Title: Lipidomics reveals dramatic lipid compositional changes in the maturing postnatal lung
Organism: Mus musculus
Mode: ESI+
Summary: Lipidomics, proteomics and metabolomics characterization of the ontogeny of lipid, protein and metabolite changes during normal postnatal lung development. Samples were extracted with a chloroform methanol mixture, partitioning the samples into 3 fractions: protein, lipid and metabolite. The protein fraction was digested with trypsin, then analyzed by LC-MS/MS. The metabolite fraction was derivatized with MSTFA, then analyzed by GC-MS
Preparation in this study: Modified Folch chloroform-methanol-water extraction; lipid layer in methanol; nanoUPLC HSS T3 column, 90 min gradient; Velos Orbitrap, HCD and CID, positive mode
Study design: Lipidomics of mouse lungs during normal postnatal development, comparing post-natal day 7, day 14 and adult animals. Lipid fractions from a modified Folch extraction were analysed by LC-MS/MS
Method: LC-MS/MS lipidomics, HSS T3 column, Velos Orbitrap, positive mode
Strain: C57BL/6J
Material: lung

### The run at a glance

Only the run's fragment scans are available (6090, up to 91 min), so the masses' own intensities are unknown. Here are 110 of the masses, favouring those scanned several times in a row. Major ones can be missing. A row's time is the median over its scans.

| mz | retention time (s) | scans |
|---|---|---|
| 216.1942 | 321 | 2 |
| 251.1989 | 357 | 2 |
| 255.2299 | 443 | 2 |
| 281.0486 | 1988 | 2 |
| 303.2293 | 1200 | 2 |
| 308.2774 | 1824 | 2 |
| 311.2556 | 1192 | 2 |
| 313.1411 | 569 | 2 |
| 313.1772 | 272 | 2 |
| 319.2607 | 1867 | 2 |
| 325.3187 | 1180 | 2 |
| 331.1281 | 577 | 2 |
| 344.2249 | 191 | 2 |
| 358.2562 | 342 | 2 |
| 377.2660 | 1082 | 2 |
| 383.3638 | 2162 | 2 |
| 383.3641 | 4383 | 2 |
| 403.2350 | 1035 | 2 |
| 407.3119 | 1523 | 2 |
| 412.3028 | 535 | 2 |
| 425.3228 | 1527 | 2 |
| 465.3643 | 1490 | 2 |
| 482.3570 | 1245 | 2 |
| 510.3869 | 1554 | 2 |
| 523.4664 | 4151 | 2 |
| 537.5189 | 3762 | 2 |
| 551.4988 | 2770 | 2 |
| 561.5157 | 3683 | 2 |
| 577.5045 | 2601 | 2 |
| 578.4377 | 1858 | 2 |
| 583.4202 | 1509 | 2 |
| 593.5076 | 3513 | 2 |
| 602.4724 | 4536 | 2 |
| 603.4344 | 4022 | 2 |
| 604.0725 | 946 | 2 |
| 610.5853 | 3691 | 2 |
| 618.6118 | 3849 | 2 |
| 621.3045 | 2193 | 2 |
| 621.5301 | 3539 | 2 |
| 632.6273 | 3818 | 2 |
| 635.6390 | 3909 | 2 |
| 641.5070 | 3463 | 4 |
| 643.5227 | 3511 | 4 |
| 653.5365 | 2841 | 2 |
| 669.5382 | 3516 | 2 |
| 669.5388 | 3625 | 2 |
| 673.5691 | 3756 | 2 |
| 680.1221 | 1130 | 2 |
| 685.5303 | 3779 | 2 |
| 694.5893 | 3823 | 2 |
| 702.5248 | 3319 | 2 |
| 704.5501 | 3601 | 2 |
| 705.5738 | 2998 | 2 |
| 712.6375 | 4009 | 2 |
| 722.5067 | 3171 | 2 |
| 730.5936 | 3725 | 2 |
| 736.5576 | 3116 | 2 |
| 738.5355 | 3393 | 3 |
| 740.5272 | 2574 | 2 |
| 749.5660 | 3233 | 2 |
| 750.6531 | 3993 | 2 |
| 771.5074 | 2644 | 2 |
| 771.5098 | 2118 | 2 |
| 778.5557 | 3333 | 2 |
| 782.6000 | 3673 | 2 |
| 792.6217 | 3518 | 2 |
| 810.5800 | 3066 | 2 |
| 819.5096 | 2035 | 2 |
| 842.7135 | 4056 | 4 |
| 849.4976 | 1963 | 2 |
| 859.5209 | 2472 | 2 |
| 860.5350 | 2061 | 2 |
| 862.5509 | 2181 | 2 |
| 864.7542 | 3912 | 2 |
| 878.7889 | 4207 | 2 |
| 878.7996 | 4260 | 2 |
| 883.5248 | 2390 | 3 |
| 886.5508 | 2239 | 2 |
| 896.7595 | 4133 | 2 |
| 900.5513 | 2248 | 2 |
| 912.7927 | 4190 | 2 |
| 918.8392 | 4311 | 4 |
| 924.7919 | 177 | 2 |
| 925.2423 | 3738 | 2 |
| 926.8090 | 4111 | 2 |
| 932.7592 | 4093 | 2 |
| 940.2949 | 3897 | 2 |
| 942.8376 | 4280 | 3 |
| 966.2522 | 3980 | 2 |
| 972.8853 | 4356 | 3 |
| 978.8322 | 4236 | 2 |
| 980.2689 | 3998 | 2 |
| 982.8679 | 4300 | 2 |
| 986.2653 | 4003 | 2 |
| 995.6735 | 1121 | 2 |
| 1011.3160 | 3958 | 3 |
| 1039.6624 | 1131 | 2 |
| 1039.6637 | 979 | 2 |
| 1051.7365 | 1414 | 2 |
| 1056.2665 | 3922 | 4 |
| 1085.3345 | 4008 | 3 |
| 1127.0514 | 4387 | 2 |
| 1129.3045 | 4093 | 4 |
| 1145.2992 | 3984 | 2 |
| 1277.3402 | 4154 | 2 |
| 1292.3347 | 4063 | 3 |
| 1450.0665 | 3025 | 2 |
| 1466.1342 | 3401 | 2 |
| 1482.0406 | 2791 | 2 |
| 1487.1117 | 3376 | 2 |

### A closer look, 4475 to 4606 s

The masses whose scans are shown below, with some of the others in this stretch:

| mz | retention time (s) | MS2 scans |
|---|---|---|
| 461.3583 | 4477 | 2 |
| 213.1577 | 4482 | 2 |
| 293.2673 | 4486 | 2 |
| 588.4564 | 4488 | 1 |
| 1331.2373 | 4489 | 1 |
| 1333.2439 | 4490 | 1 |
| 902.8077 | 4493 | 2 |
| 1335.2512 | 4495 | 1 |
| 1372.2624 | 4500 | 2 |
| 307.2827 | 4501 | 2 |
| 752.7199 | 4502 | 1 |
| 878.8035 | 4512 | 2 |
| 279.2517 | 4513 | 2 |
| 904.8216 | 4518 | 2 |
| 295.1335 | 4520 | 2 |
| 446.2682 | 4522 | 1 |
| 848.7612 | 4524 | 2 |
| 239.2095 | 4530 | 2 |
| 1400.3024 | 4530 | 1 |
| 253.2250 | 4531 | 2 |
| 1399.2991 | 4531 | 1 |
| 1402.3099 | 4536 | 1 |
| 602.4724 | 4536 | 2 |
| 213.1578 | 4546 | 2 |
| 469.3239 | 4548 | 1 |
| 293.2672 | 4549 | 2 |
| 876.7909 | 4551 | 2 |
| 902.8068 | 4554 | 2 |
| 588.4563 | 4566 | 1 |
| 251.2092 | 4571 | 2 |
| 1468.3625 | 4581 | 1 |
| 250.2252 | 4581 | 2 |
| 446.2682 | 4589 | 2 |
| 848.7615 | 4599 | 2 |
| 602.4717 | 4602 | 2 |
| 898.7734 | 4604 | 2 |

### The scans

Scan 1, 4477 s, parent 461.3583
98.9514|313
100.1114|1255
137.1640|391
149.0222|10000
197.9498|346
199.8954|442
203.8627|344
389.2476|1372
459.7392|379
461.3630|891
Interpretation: Likely formula C29H48O4 ([M+H]+, ion C29H49O4+). Likely class: Benzene and substituted derivatives.
Structure candidates for C29H48O4 [M+H]+, most likely first: 1-O-decyl 2-O-undecyl benzene-1,2-dicarboxylate, CCCCCCCCCCCOC(=O)c1ccccc1C(=O)OCCCCCCCCCC 0.20; 2-henicosoxycarbonylbenzoic acid, CCCCCCCCCCCCCCCCCCCCCOC(=O)c1ccccc1C(=O)O 0.07; something else 0.73
Peaks: 461.3630 C29H49O4+ (precursor); 149.0222 C8H5O3+

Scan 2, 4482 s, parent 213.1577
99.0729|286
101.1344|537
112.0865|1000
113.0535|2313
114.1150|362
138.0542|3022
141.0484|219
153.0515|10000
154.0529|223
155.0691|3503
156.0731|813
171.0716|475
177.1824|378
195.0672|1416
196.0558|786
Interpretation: The ion is C11H21N2O2+. This scan alone may not settle the call. Much of the strong signal is not assigned to this ion.

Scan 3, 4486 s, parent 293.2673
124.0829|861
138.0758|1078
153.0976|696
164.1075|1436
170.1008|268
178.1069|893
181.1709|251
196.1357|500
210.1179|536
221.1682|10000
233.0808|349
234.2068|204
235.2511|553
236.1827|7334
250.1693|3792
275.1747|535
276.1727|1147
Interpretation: The ion is C17H33N4+. This scan alone may not settle the call. Much of the strong signal is not assigned to this ion.

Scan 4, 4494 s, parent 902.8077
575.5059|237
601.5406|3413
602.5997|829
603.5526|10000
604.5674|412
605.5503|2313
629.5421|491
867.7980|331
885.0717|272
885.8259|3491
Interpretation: Best ion formula, uncertain: C57H108NO6+.
Peaks: 603.5526 C36H75O6+; 601.5406 C39H71NO3+•

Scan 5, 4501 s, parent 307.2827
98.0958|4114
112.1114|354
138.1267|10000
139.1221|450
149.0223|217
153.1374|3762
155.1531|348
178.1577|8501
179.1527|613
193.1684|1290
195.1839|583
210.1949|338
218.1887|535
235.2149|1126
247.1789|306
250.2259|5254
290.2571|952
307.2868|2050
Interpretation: Likely formula C18H34N4 ([M+H]+, ion C18H35N4+).
Structure candidates for C18H34N4 [M+H]+, most likely first: CC1(C)CC(=NN=C2CC(C)(C)NC(C)(C)C2)CC(C)(C)N1 0.22; CCC1CC(=NN=C2CC(C)(C)NC(C)(C)C2)CC(C)(C)N1 0.09; something else 0.69
Peaks: 307.2868 C18H35N4+ (precursor); 290.2571 C18H32N3+; 250.2259 C15H28N3+; 235.2149 C15H27N2+; 218.1887 C15H24N+; 195.1839 C12H23N2+; 193.1684 C12H21N2+; 179.1527 C11H19N2+; 178.1577 C12H20N+; 153.1374 C9H17N2+; 139.1221 C8H15N2+; 138.1267 C9H16N+; 98.0958 C6H12N+

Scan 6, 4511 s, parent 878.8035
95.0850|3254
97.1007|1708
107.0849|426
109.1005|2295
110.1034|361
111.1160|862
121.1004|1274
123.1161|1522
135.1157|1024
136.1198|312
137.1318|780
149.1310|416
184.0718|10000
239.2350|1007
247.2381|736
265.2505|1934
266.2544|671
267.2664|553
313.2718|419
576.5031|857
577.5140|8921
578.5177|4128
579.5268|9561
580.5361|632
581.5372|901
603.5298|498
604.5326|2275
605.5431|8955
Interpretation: Low-mass fragments fit 137.1318 C10H17+, 135.1157 C10H15+, 123.1161 C9H15+, 121.1004 C9H13+, 111.1160 C8H15+, 109.1005 C8H13+, 97.1007 C7H13+, 95.0850 C7H11+. No confident formula. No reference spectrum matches.

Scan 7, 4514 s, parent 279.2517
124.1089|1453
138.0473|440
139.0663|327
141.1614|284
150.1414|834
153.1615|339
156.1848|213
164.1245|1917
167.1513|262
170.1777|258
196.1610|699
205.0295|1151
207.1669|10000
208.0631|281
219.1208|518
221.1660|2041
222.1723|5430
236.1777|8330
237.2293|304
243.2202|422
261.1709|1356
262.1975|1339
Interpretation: Best ion formula, uncertain: C16H31N4+. This scan alone may not settle the call. Much of the strong signal is not assigned to this ion.

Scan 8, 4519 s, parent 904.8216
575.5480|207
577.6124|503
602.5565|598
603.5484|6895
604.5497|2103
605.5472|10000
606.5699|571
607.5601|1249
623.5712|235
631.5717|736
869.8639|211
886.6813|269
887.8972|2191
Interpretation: Best ion formula, uncertain: C57H110NO6+.
Peaks: 607.5601 C39H75O4+; 605.5472 C39H73O4+

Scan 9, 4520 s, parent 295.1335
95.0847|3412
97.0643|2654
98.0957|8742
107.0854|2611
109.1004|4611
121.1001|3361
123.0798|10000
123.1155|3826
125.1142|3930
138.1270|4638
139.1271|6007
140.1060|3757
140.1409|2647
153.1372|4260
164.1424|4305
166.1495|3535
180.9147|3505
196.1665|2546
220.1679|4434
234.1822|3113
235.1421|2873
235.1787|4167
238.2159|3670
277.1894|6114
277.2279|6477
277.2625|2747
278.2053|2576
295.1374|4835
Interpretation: Low-mass fragments fit 123.1155 C9H15+, 123.0798 C8H11O+, 121.1001 C9H13+, 109.1004 C8H13+, 107.0854 C8H11+, 98.0957 C6H12N+, 97.0643 C6H9O+, 95.0847 C7H11+. No confident formula. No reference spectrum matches.

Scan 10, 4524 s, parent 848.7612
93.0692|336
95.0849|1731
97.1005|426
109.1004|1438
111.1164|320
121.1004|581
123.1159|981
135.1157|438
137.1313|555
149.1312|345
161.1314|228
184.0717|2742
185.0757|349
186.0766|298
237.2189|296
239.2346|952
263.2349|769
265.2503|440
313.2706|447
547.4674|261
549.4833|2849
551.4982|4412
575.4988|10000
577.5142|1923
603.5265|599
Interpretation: triacylglycerol; TG 50:2; C53H98O6; [M+NH4]+.
Peaks: 577.5142 C37H69O4+; 575.4988 C37H67O4+; 551.4982 C35H67O4+; 549.4833 C35H65O4+; 313.2706 C19H37O3+; 265.2503 C18H33O+; 263.2349 C18H31O+; 239.2346 C16H31O+; 137.1313 C10H17+; 135.1157 C10H15+; 123.1159 C9H15+; 121.1004 C9H13+; 109.1004 C8H13+; 97.1005 C7H13+; 95.0849 C7H11+

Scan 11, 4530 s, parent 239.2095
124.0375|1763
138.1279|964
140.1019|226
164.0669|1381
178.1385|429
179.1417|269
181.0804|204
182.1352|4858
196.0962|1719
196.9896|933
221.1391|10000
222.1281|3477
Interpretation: The ion is C14H27N2O+. This scan alone may not settle the call. Much of the strong signal is not assigned to this ion.

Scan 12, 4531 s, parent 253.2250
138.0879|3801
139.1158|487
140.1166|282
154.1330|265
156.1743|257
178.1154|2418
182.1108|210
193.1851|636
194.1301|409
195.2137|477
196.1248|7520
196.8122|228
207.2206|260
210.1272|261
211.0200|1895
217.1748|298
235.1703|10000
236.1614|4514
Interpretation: The ion is C15H29N2O+. This scan alone may not settle the call. Much of the strong signal is not assigned to this ion.

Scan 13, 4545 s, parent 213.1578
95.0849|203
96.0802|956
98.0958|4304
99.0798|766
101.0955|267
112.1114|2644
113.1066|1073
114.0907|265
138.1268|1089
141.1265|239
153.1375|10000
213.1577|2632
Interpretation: The ion is C11H21N2O2+.
Peaks: 213.1577 C11H21N2O2+ (precursor); 153.1375 C9H17N2+; 138.1268 C9H16N+; 113.1066 C6H13N2+; 112.1114 C7H14N+; 99.0798 C6H11O+; 98.0958 C6H12N+; 96.0802 C6H10N+

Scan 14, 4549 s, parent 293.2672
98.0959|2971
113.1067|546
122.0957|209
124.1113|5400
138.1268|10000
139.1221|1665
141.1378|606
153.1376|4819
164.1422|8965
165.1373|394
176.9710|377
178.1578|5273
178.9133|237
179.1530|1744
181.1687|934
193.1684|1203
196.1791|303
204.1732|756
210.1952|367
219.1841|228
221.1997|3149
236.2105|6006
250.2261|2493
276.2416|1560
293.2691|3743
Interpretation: Likely formula C17H32N4 ([M+H]+, ion C17H33N4+).
Peaks: 293.2691 C17H33N4+ (precursor); 276.2416 C17H30N3+; 250.2261 C15H28N3+; 236.2105 C14H26N3+; 221.1997 C14H25N2+; 204.1732 C14H22N+; 193.1684 C12H21N2+; 181.1687 C11H21N2+; 179.1530 C11H19N2+; 178.1578 C12H20N+; 164.1422 C11H18N+; 153.1376 C9H17N2+; 141.1378 C8H17N2+; 139.1221 C8H15N2+; 138.1268 C9H16N+; 124.1113 C8H14N+; 113.1067 C6H13N2+; 98.0959 C6H12N+

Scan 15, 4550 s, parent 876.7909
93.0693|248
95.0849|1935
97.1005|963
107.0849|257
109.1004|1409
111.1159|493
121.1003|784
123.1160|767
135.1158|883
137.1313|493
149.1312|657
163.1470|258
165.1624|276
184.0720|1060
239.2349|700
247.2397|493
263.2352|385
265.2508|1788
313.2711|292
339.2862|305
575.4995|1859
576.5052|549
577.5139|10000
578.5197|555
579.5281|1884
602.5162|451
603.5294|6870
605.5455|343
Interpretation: triacylglycerol; TG 52:2; C55H102O6; [M+NH4]+.
Peaks: 603.5294 C39H71O4+; 577.5139 C37H69O4+; 575.4995 C37H67O4+; 265.2508 C18H33O+; 247.2397 C18H31+; 239.2349 C16H31O+; 149.1312 C11H17+; 137.1313 C10H17+; 135.1158 C10H15+; 123.1160 C9H15+; 121.1003 C9H13+; 111.1159 C8H15+; 109.1004 C8H13+; 97.1005 C7H13+; 95.0849 C7H11+

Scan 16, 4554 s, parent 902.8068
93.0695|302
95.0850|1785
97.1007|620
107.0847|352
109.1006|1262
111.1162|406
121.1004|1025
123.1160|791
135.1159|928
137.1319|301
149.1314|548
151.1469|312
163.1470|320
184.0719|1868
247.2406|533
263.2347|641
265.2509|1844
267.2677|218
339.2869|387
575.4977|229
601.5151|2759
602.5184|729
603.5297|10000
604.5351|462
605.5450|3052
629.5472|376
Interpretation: Level 3: TG 54:3 | C57H104O6 | [M+NH4]+.
Peaks: 605.5450 C39H73O4+; 603.5297 C39H71O4+; 601.5151 C39H69O4+; 265.2509 C18H33O+; 263.2347 C18H31O+; 247.2406 C18H31+; 149.1314 C11H17+; 135.1159 C10H15+; 123.1160 C9H15+; 121.1004 C9H13+; 111.1162 C8H15+; 109.1006 C8H13+; 97.1007 C7H13+; 95.0850 C7H11+

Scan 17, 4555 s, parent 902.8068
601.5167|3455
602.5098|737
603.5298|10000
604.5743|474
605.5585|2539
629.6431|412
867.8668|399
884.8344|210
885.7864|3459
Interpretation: [M+NH4]+ of TG 54:3, C57H104O6 (rule-based lipid annotation).
Peaks: 885.7864 C57H105O6+; 603.5298 C39H71O4+; 602.5098 C38H68NO4+; 601.5167 C39H69O4+

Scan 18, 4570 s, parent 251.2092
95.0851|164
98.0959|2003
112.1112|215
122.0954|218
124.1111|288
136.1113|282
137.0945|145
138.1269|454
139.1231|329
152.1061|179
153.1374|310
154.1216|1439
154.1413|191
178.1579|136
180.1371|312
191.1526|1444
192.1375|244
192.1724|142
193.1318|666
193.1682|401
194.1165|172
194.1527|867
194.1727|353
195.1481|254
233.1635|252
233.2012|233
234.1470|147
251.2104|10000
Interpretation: Mass differences fit C4H8 to 195.1481, C3H9N to 192.1375. Ranked ion formulas (unconfirmed): C15H27N2O+, score 0.90. The first would be C15H26N2O as [M+H]+. If C15H27N2O+: assigned product ions: 195.1481 C11H19N2O+, 194.1527 C12H20NO+, 193.1682 C12H21N2+, 193.1318 C11H17N2O+, 192.1724 C13H22N+, 192.1375 C12H18NO+, 191.1526 C12H19N2+, 180.1371 C11H18NO+, 178.1579 C12H20N+, 154.1216 C9H16NO+, 153.1374 C9H17N2+, 152.1061 C9H14NO+, 138.1269 C9H16N+, 137.0945 C9H13O+, 136.1113 C9H14N+, 124.1111 C8H14N+, 122.0954 C8H12N+, 112.1112 C7H14N+, 98.0959 C6H12N+, 95.0851 C7H11+. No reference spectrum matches.

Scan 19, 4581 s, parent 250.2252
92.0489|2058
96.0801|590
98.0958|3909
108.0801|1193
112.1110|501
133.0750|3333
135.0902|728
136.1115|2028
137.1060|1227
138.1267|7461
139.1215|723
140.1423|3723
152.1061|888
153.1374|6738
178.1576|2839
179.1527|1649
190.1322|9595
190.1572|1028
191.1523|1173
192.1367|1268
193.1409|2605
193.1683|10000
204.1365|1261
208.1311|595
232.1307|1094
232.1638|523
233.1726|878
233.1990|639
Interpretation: Mass differences fit C3H9N to 191.1523. Low-mass fragments fit 153.1374 C9H17N2+, 140.1423 C9H18N+, 139.1215 C8H15N2+, 138.1267 C9H16N+, 137.1060 C8H13N2+, 136.1115 C9H14N+, 135.0902 C8H11N2+, 112.1110 C7H14N+, 108.0801 C7H10N+, 98.0958 C6H12N+, 96.0801 C6H10N+, 92.0489 C6H6N+. No confident formula. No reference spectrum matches.

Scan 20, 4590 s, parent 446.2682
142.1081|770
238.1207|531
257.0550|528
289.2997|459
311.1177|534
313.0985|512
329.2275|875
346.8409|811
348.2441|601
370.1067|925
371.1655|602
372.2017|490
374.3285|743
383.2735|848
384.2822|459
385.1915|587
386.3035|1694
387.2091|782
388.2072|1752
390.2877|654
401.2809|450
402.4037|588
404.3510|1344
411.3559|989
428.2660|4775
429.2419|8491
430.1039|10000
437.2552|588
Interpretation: Mass differences fit NH3 to 429.2419. Low-mass fragments fit 142.1081 C5H12N5+. No confident formula. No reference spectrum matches.

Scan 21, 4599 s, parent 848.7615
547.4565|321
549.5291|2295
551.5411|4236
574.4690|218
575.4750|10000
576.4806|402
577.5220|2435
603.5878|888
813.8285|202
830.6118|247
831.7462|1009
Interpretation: The ion is C53H102NO6+. This scan alone may not settle the call. Much of the strong signal is not assigned to this ion.

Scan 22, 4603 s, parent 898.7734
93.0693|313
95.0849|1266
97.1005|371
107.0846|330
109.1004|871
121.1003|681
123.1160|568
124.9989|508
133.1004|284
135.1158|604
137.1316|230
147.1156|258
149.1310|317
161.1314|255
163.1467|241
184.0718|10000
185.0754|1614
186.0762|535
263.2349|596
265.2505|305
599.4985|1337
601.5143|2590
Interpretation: Level 3: TG 54:5 | C57H100O6 | [M+NH4]+.
Peaks: 601.5143 C39H69O4+; 599.4985 C39H67O4+; 263.2349 C18H31O+; 135.1158 C10H15+; 123.1160 C9H15+; 121.1003 C9H13+; 109.1004 C8H13+; 95.0849 C7H11+

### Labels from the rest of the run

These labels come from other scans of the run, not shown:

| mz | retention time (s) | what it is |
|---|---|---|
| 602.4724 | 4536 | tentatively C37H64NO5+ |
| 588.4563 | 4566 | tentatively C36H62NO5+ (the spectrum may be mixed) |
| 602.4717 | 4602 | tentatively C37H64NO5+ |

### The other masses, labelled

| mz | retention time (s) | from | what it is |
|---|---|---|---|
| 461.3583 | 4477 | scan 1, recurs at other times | probably C29H48O4 [M+H]+ (perhaps background, or a peak's tail) |
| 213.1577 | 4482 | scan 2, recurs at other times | probably C11H21N2O2+ (the spectrum may be mixed) (perhaps background, or a peak's tail) |
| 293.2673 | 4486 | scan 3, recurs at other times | probably C17H33N4+ (the spectrum may be mixed) (perhaps background, or a peak's tail) |
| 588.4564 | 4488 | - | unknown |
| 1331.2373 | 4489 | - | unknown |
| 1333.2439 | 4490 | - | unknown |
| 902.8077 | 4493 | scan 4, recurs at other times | tentatively C57H108NO6+ (perhaps background, or a peak's tail) |
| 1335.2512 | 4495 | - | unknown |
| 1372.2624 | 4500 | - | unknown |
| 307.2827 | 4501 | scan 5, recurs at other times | probably C18H34N4 [M+H]+ (perhaps background, or a peak's tail) |
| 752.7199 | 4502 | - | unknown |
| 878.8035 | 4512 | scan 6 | unknown |
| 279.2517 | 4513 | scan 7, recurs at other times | tentatively C16H31N4+ (the spectrum may be mixed) (perhaps background, or a peak's tail) |
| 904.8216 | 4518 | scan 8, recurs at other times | tentatively C57H110NO6+ (perhaps background, or a peak's tail) |
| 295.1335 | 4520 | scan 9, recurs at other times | unknown (perhaps background, or a peak's tail) |
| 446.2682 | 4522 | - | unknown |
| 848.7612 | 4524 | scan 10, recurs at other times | TG 50:2, C53H98O6 [M+NH4]+ (perhaps background, or a peak's tail) |
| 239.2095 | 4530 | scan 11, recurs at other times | probably C14H27N2O+ (the spectrum may be mixed) (perhaps background, or a peak's tail) |
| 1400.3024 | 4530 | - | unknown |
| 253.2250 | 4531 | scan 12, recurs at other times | probably C15H29N2O+ (the spectrum may be mixed) (perhaps background, or a peak's tail) |
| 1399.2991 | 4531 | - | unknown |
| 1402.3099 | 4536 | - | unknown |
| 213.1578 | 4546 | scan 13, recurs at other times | C11H21N2O2+ (perhaps background, or a peak's tail) |
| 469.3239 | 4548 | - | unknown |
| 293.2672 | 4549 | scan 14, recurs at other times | probably C17H32N4 [M+H]+ (perhaps background, or a peak's tail) |
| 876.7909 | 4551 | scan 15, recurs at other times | TG 52:2, C55H102O6 [M+NH4]+ (perhaps background, or a peak's tail) |
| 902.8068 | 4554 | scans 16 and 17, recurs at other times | TG 54:3, C57H104O6 [M+NH4]+ (perhaps background, or a peak's tail) |
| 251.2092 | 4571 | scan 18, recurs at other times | unknown (perhaps background, or a peak's tail) |
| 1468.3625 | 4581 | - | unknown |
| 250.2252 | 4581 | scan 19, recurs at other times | unknown (perhaps background, or a peak's tail) |
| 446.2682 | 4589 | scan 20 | unknown |
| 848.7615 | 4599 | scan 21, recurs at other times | probably C53H102NO6+ (the spectrum may be mixed) (perhaps background, or a peak's tail) |
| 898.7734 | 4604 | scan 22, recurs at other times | TG 54:5, C57H100O6 [M+NH4]+ (perhaps background, or a peak's tail) |